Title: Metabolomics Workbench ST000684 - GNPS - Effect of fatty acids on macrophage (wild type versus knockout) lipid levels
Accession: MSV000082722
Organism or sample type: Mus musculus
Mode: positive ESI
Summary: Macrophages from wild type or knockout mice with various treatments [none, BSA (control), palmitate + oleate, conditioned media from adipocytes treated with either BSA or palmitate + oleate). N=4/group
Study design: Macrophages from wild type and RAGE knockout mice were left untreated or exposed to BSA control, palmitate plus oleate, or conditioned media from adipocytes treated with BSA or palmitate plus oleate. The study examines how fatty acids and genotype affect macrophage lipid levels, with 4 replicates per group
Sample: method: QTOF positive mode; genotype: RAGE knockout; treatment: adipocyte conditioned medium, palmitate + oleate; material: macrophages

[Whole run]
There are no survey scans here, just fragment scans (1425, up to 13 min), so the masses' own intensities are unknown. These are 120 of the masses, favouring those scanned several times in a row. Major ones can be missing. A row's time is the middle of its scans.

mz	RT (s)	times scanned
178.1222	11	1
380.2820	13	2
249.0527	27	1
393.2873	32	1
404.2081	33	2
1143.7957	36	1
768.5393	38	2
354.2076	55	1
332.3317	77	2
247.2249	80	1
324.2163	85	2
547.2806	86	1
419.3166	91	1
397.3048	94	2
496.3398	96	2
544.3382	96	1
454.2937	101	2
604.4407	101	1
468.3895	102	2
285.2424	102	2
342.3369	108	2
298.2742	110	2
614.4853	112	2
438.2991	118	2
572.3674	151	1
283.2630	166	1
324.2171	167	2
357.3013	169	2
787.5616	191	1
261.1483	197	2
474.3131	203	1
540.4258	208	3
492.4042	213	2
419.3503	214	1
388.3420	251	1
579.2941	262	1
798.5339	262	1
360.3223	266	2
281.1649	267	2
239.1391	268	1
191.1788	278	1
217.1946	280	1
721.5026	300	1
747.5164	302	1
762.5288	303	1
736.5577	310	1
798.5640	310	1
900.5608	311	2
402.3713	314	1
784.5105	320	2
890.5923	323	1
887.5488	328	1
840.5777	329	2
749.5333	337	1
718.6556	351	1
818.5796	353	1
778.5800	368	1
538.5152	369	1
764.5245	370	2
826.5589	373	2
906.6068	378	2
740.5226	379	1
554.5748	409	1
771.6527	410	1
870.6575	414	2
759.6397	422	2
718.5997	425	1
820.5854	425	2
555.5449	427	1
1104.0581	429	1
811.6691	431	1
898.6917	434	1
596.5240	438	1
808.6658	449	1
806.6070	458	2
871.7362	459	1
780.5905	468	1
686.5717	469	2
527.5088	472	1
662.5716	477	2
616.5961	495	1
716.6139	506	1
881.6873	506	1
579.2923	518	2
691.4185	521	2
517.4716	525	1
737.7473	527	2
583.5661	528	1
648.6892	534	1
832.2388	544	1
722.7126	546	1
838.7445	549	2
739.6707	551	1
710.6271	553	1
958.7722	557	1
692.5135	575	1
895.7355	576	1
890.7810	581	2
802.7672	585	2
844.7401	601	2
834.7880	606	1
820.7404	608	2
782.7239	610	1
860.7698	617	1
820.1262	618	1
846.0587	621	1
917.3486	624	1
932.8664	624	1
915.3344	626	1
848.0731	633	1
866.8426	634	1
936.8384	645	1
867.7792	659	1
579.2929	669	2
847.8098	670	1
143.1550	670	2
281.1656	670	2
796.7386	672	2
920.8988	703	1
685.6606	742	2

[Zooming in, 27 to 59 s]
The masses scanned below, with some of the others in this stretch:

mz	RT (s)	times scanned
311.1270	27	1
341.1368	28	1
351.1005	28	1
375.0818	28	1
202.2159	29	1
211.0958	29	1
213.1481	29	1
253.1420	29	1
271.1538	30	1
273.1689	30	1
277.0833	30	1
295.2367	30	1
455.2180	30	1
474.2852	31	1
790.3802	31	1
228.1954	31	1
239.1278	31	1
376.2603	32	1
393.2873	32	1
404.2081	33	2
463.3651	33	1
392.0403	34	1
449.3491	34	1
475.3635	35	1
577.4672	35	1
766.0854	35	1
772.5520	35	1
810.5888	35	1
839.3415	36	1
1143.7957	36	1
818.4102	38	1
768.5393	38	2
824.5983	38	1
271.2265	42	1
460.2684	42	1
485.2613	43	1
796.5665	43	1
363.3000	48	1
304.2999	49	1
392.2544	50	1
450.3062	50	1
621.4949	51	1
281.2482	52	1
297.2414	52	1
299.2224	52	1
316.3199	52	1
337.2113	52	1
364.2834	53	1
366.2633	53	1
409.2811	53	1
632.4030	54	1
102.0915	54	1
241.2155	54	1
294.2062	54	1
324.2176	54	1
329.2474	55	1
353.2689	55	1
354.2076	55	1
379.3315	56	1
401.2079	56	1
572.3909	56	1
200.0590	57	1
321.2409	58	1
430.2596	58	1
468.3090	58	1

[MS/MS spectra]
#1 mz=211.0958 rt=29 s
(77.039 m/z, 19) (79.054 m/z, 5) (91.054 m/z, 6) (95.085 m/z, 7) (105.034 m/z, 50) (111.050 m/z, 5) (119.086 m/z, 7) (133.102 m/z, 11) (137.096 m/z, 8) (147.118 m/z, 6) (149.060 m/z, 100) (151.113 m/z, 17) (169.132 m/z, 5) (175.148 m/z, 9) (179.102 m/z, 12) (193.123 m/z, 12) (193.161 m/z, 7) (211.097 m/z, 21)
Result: C11H15O4+; most likely C11H14O4 as [M+H]+. No structure assigned. Confidence 0.72.
Structure candidates for C11H14O4 [M+H]+, most likely first: 2-(2-Hydroxyethoxy)ethyl benzoate, O=C(OCCOCCO)c1ccccc1 (0.40); 2-(methoxymethoxy)ethyl benzoate, COCOCCOC(=O)c1ccccc1 (0.21); none of these (0.39)
Fragment ions: 77.039 = C6H5+; 79.054 = C6H7+; 91.054 = C7H7+; 95.085 = C7H11+; 105.034 = C7H5O+; 119.086 = C9H11+ (loss of C2H4O4); 133.102 = C10H13+ (loss of CH2O4); 137.096 = C9H13O+ (loss of C2H2O3); 149.060 = C9H9O2+ (loss of C2H6O2); 211.097 = C11H15O4+ precursor

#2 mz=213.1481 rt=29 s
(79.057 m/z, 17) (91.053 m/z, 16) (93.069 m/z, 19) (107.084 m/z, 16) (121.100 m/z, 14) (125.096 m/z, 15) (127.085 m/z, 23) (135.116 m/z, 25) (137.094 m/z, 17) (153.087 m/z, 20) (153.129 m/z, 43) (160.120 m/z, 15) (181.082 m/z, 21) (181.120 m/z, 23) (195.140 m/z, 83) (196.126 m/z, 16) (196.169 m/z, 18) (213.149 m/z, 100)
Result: Composition C12H21O3+; not identified further.

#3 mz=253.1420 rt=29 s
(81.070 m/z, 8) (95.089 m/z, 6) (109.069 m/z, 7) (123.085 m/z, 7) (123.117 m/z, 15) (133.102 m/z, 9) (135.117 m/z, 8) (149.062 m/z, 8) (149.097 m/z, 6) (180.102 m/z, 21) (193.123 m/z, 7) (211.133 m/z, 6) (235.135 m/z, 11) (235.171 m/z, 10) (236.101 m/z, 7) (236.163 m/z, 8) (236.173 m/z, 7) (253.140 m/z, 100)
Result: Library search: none. No formula scored well. By mass alone: 135.117 C10H15+, 133.102 C10H13+, 123.117 C9H15+, 81.070 C6H9+.

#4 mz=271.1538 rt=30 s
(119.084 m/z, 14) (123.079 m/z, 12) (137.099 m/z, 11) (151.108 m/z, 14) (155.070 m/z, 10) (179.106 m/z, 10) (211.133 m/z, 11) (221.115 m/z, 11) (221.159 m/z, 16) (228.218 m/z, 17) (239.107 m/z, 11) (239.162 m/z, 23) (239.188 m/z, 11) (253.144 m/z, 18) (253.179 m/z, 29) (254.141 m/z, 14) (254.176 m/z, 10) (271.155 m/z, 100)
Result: Best ion formula, uncertain: C14H23O5+.

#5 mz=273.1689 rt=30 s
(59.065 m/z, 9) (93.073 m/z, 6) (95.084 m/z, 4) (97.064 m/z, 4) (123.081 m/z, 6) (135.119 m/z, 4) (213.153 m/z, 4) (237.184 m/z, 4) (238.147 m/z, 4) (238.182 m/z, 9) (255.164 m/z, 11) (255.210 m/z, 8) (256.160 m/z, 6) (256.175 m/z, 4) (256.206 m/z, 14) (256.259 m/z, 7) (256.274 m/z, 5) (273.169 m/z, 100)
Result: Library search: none. No formula scored well. By mass alone: 123.081 C8H11O+.

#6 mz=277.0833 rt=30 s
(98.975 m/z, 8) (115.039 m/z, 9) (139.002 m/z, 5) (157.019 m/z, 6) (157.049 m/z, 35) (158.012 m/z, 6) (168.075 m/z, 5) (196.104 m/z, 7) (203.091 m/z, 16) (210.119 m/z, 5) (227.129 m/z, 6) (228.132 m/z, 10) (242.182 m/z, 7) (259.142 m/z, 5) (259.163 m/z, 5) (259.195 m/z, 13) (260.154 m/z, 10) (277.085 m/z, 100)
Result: Best ion formula, uncertain: C13H18KO4+. This ion alone may not settle the call.

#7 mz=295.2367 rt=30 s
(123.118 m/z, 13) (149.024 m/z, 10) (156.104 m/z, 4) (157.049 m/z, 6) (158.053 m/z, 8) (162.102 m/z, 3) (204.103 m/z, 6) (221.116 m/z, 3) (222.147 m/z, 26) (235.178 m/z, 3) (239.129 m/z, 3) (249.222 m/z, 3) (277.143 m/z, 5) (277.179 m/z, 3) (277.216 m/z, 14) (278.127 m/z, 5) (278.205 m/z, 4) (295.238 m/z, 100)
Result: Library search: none. No formula scored well.

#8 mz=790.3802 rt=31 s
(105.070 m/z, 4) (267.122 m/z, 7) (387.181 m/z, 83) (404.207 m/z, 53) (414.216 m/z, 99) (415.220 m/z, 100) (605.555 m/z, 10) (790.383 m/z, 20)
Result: C44H56NO12+; most likely C22H26O6 as [2M+NH4]+. No structure assigned. This ion alone may not settle the call. Confidence 0.80.
Fragment ions: 105.070 = C8H9+; 267.122 = C14H19O5+; 387.181 = C22H27O6+; 404.207 = C22H30NO6+; 415.220 = C20H33NO8+•; 790.383 = C44H56NO12+ precursor

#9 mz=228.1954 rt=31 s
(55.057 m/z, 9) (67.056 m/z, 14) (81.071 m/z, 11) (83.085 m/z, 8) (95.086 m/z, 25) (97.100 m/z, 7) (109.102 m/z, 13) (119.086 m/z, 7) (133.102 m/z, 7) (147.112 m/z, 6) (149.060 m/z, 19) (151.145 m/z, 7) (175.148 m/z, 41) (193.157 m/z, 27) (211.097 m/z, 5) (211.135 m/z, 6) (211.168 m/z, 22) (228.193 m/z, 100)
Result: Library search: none. No formula scored well. Neutral losses: NH3 to 211.168, H2O + NH3 to 193.157. By mass alone: 109.102 C8H13+, 95.086 C7H11+, 83.085 C6H11+.

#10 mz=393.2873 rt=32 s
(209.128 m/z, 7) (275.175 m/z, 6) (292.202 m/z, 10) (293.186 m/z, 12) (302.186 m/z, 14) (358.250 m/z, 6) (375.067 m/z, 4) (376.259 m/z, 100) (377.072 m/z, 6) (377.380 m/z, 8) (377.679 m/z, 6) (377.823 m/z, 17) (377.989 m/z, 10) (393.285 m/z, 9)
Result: Tentatively CC(C)(C)C(=O)Nc1cc(NC(=O)C(C)(C)C)cc(NC(=O)C(C)(C)C)c1 (C21H33N3O3, [M+NH4]+). Confidence 0.62.
Structure candidates for C21H33N3O3 [M+NH4]+, most likely first: CC(C)(C)C(=O)Nc1cc(NC(=O)C(C)(C)C)cc(NC(=O)C(C)(C)C)c1 (0.62); N-[3,5-bis(2-methylbutanoylamino)phenyl]-2-methylbutanamide, CCC(C)C(=O)Nc1cc(NC(=O)C(C)CC)cc(NC(=O)C(C)CC)c1 (0.05); none of these (0.33)
Fragment ions: 209.128 = C11H17N2O2+; 275.175 = C16H23N2O2+; 292.202 = C16H26N3O2+; 293.186 = C16H25N2O3+; 358.250 = C21H32N3O2+ (loss of H2O + NH3); 376.259 = C21H34N3O3+ (loss of NH3); 393.285 = C21H37N4O3+ precursor

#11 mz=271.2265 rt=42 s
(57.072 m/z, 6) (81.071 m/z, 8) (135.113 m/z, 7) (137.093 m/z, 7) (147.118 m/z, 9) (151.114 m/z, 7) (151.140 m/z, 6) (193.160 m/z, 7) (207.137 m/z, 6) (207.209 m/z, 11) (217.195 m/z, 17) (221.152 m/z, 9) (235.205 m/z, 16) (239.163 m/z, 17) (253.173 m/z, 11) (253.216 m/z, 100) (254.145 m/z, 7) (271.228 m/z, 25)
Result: Composition C16H31O3+; not identified further. This scan alone may not settle the call. Confidence 0.92.
Fragment ions: 217.195 = C16H25+ (loss of 3 H2O); 235.205 = C16H27O+ (loss of 2 H2O); 253.216 = C16H29O2+ (loss of H2O); 271.228 = C16H31O3+ precursor

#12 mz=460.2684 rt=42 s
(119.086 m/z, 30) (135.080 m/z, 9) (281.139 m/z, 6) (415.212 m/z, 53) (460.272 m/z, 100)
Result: Best ion formula, uncertain: C26H38NO6+. Confidence 0.59.
Fragment ions: 119.086 = C9H11+; 135.080 = C9H11O+; 281.139 = C15H21O5+; 415.212 = C24H31O6+ (loss of C2H7N); 460.272 = C26H38NO6+ precursor

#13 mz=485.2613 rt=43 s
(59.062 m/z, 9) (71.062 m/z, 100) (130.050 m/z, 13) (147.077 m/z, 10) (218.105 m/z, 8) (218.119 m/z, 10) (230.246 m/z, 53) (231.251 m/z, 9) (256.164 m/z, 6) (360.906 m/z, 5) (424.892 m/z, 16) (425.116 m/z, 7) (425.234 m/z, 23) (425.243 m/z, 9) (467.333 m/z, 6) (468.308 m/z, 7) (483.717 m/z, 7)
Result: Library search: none. No formula scored well. By mass alone: 147.077 C5H11N2O3+, 130.050 C5H8NO3+.

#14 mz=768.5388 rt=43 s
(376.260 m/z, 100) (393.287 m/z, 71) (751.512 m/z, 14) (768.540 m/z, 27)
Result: Tentatively CC(C)(C)C(=O)Nc1cc(NC(=O)C(C)(C)C)cc(NC(=O)C(C)(C)C)c1 (C21H33N3O3, [2M+NH4]+). This ion alone may not settle the call. Confidence 0.57.
Fragment ions: 376.260 = C21H34N3O3+; 393.287 = C21H37N4O3+; 751.512 = C42H67N6O6+ (loss of NH3); 768.540 = C42H70N7O6+ precursor

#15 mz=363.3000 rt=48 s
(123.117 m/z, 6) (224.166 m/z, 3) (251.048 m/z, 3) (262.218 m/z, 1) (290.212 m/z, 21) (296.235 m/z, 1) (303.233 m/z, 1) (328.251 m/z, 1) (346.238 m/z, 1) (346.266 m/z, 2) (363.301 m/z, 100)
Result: Best ion formula, uncertain: C22H39N2O2+. Confidence 0.62.
Fragment ions: 123.117 = C9H15+; 262.218 = C17H28NO+; 290.212 = C18H28NO2+ (loss of C4H11N); 303.233 = C20H31O2+ (loss of C2H8N2); 363.301 = C22H39N2O2+ precursor

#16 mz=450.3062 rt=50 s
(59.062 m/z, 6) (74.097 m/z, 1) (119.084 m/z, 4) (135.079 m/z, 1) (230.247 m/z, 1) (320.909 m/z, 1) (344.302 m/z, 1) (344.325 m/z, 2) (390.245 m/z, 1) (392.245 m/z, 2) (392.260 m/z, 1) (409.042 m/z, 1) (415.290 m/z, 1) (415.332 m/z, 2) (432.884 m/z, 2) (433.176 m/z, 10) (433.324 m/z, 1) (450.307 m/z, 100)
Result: Best ion formula, uncertain: C23H40N5O4+. This ion alone may not settle the call.

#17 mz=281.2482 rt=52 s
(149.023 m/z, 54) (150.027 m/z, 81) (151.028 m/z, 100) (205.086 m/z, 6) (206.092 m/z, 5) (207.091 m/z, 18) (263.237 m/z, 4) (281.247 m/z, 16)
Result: Best ion formula, uncertain: C18H33O2+. This ion alone may not settle the call. Much of the strong signal is not assigned to this ion.

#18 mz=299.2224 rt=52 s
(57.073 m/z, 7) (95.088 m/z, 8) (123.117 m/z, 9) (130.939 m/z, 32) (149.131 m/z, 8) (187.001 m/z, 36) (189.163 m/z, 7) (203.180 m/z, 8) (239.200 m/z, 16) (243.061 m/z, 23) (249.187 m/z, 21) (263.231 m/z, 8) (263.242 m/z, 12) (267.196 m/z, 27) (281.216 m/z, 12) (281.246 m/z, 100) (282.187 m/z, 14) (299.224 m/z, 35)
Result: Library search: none. No formula scored well. Neutral losses: CH4O to 267.196. By mass alone: 123.117 C9H15+.

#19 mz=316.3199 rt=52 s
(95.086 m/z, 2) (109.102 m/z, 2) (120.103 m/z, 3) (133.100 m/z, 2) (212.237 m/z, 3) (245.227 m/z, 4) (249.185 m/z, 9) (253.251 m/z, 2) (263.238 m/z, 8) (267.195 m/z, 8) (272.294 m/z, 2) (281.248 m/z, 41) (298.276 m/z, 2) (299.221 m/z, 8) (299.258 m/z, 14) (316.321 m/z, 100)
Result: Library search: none. No formula scored well. By mass alone: 120.103 C5H14NO2+, 95.086 C7H11+.

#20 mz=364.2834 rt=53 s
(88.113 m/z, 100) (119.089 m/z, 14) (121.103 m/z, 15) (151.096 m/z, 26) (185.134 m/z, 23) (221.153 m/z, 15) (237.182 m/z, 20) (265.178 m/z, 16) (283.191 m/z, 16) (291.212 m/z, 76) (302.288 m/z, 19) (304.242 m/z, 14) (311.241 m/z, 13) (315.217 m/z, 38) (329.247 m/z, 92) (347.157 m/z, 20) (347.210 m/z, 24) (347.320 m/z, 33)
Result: Best ion formula, uncertain: C22H38NO3+.

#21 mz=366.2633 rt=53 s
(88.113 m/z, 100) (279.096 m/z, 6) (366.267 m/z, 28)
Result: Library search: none. Formula candidates: C21H36NO4+ 0.73. Top candidate: [M+H]+ of C21H35NO4. By mass alone: 88.113 C5H14N+.

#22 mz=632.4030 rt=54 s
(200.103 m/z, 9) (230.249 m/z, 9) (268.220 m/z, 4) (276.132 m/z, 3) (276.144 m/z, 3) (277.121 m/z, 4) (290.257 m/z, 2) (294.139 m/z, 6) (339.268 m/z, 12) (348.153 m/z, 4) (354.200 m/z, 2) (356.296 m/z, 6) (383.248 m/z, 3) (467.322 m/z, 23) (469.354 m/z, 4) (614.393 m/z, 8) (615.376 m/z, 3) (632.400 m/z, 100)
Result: Tentatively CCCCCCCCCCCCCC(=O)NCC(=O)NC(C)C(=O)NC(CCC(N)=O)C(=O)NC(Cc1ccccc1)C(=O)O or a related isomer (C33H53N5O7, [M+H]+). This scan alone may not settle the call. Confidence 0.58.
Fragment ions: 200.103 = C8H14N3O3+; 276.144 = C12H22NO6+; 277.121 = C19H17O2+; 294.139 = C23H18+•; 339.268 = C24H35O+; 348.153 = C12H22N5O7+; 354.200 = C12H28N5O7+; 356.296 = C24H38NO+; 467.322 = C24H43N4O5+; 614.393 = C33H52N5O6+ (loss of H2O); 615.376 = C33H51N4O7+ (loss of NH3); 632.400 = C33H54N5O7+ precursor

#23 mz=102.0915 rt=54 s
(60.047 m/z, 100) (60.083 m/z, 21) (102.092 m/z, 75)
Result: Best ion formula, uncertain: C5H12NO+.

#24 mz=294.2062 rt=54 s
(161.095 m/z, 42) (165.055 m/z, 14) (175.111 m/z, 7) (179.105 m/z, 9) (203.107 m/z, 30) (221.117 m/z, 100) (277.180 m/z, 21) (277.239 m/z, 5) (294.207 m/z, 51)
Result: Composition C17H28NO3+; not identified further. This scan alone may not settle the call. Confidence 0.98.
Fragment ions: 165.055 = C9H9O3+; 175.111 = C12H15O+; 221.117 = C13H17O3+ (loss of C4H11N); 277.180 = C17H25O3+ (loss of NH3); 294.207 = C17H28NO3+ precursor

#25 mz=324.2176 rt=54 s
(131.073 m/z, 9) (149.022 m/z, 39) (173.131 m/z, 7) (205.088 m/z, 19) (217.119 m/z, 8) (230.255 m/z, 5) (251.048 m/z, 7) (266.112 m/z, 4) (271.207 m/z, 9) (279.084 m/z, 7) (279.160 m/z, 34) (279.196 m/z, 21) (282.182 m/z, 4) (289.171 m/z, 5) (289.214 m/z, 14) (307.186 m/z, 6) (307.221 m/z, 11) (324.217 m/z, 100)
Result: Best ion formula, uncertain: C18H30NO4+.

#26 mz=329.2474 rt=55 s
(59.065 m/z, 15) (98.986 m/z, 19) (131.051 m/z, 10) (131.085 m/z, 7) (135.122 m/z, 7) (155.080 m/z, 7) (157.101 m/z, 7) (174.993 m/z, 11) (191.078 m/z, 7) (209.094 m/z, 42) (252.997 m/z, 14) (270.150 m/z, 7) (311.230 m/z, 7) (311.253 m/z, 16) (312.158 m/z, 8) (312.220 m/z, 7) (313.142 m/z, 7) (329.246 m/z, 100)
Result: Best ion formula, uncertain: C22H33O2+. This scan alone may not settle the call.

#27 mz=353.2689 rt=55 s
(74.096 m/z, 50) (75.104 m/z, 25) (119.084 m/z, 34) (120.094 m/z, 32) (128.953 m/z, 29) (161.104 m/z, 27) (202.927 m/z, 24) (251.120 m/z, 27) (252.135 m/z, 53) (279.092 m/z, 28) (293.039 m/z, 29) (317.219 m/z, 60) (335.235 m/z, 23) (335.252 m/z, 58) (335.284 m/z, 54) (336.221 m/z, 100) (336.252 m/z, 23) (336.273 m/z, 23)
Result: Best ion formula, uncertain: C21H37O4+. The call may need more than this one scan.

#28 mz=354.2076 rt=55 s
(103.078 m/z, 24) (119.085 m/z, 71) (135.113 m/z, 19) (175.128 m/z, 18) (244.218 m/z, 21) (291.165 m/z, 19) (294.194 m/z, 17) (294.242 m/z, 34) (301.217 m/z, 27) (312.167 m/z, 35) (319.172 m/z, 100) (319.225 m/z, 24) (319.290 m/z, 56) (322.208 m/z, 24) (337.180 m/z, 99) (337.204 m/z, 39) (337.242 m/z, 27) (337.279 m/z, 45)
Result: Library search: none. No formula scored well. Neutral losses: NH3 to 337.180, H2O + NH3 to 319.172. By mass alone: 119.085 C9H11+.

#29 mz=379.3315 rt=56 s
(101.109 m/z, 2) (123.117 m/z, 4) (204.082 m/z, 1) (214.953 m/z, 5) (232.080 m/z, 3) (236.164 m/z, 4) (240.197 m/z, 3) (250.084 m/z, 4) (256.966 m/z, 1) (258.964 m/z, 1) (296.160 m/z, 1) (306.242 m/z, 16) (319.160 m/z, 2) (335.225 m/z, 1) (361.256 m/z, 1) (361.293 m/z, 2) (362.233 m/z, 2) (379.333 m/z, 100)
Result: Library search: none. No formula scored well. By mass alone: 123.117 C9H15+.

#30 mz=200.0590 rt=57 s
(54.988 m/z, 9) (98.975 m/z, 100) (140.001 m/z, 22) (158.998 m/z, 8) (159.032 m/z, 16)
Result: Reads as calcium adduct ion (CaC7H14NO3+). Confidence 0.58.

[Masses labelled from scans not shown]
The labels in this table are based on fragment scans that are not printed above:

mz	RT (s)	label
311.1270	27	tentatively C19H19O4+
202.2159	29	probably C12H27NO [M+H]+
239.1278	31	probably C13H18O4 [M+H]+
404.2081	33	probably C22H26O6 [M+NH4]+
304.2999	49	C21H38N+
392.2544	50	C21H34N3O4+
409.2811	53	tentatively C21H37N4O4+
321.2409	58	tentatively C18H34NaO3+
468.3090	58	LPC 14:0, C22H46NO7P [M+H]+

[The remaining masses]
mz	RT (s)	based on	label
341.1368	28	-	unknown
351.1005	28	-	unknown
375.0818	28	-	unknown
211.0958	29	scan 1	probably C11H14O4 [M+H]+
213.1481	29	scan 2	probably C12H21O3+
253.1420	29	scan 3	unknown
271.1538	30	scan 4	tentatively C14H23O5+
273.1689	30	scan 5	unknown
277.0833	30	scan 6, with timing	probably [M+K]+ of the molecule that gives 239.1278 (C13H18O4)
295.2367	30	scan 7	unknown
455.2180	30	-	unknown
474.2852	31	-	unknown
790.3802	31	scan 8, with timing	probably [2M+NH4]+ of the molecule that gives 404.2081 (C22H26O6)
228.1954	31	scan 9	unknown
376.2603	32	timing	probably [M+H]+ of the molecule that gives 393.2873 (C21H33N3O3), usually a lab contaminant
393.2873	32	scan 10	tentatively CC(C)(C)C(=O)Nc1cc(NC(=O)C(C)(C)C)cc(NC(=O)C(C)(C)C)c1, C21H33N3O3 [M+NH4]+, usually a lab contaminant
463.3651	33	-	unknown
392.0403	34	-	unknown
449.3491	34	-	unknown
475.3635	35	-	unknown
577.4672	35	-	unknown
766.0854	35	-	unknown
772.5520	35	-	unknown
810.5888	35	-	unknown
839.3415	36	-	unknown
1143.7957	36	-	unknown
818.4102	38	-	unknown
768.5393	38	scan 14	tentatively CC(C)(C)C(=O)Nc1cc(NC(=O)C(C)(C)C)cc(NC(=O)C(C)(C)C)c1, C21H33N3O3 [2M+NH4]+, usually a lab contaminant
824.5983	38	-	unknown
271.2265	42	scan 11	probably C16H31O3+
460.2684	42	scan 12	tentatively C26H38NO6+
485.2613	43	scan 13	unknown
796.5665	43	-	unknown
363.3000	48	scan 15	tentatively C22H39N2O2+
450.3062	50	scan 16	tentatively C23H40N5O4+
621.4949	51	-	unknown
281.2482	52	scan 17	tentatively C18H33O2+ (the spectrum may be mixed)
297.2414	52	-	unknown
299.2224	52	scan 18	unknown
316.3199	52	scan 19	unknown
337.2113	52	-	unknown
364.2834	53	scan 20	tentatively C22H38NO3+
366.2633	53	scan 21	unknown
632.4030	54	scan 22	tentatively CCCCCCCCCCCCCC(=O)NCC(=O)NC(C)C(=O)NC(CCC(N)=O)C(=O)NC(Cc1ccccc1)C(=O)O or an isomer, C33H53N5O7 [M+H]+
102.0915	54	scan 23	tentatively C5H12NO+
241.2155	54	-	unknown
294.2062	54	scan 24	probably C17H28NO3+
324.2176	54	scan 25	tentatively C18H30NO4+
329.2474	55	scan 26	tentatively C22H33O2+
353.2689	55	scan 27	tentatively C21H37O4+
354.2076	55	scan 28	unknown
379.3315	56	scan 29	unknown
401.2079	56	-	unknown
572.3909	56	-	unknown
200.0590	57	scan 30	probably a calcium adduct ion
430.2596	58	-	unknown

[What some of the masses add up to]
- At 31 s, 2 masses probably come from one molecule, C13H18O4: 239.1278 [M+H]+ and 277.0833 [M+K]+.
- At 32 s, 2 masses probably come from one molecule, tentatively CC(C)(C)C(=O)Nc1cc(NC(=O)C(C)(C)C)cc(NC(=O)C(C)(C)C)c1 (C21H33N3O3), usually a lab contaminant: 393.2873 [M+NH4]+ and 376.2603 [M+H]+.
- At 33 s, 2 masses probably come from one molecule, C22H26O6: 404.2081 [M+NH4]+ and 790.3802 [2M+NH4]+.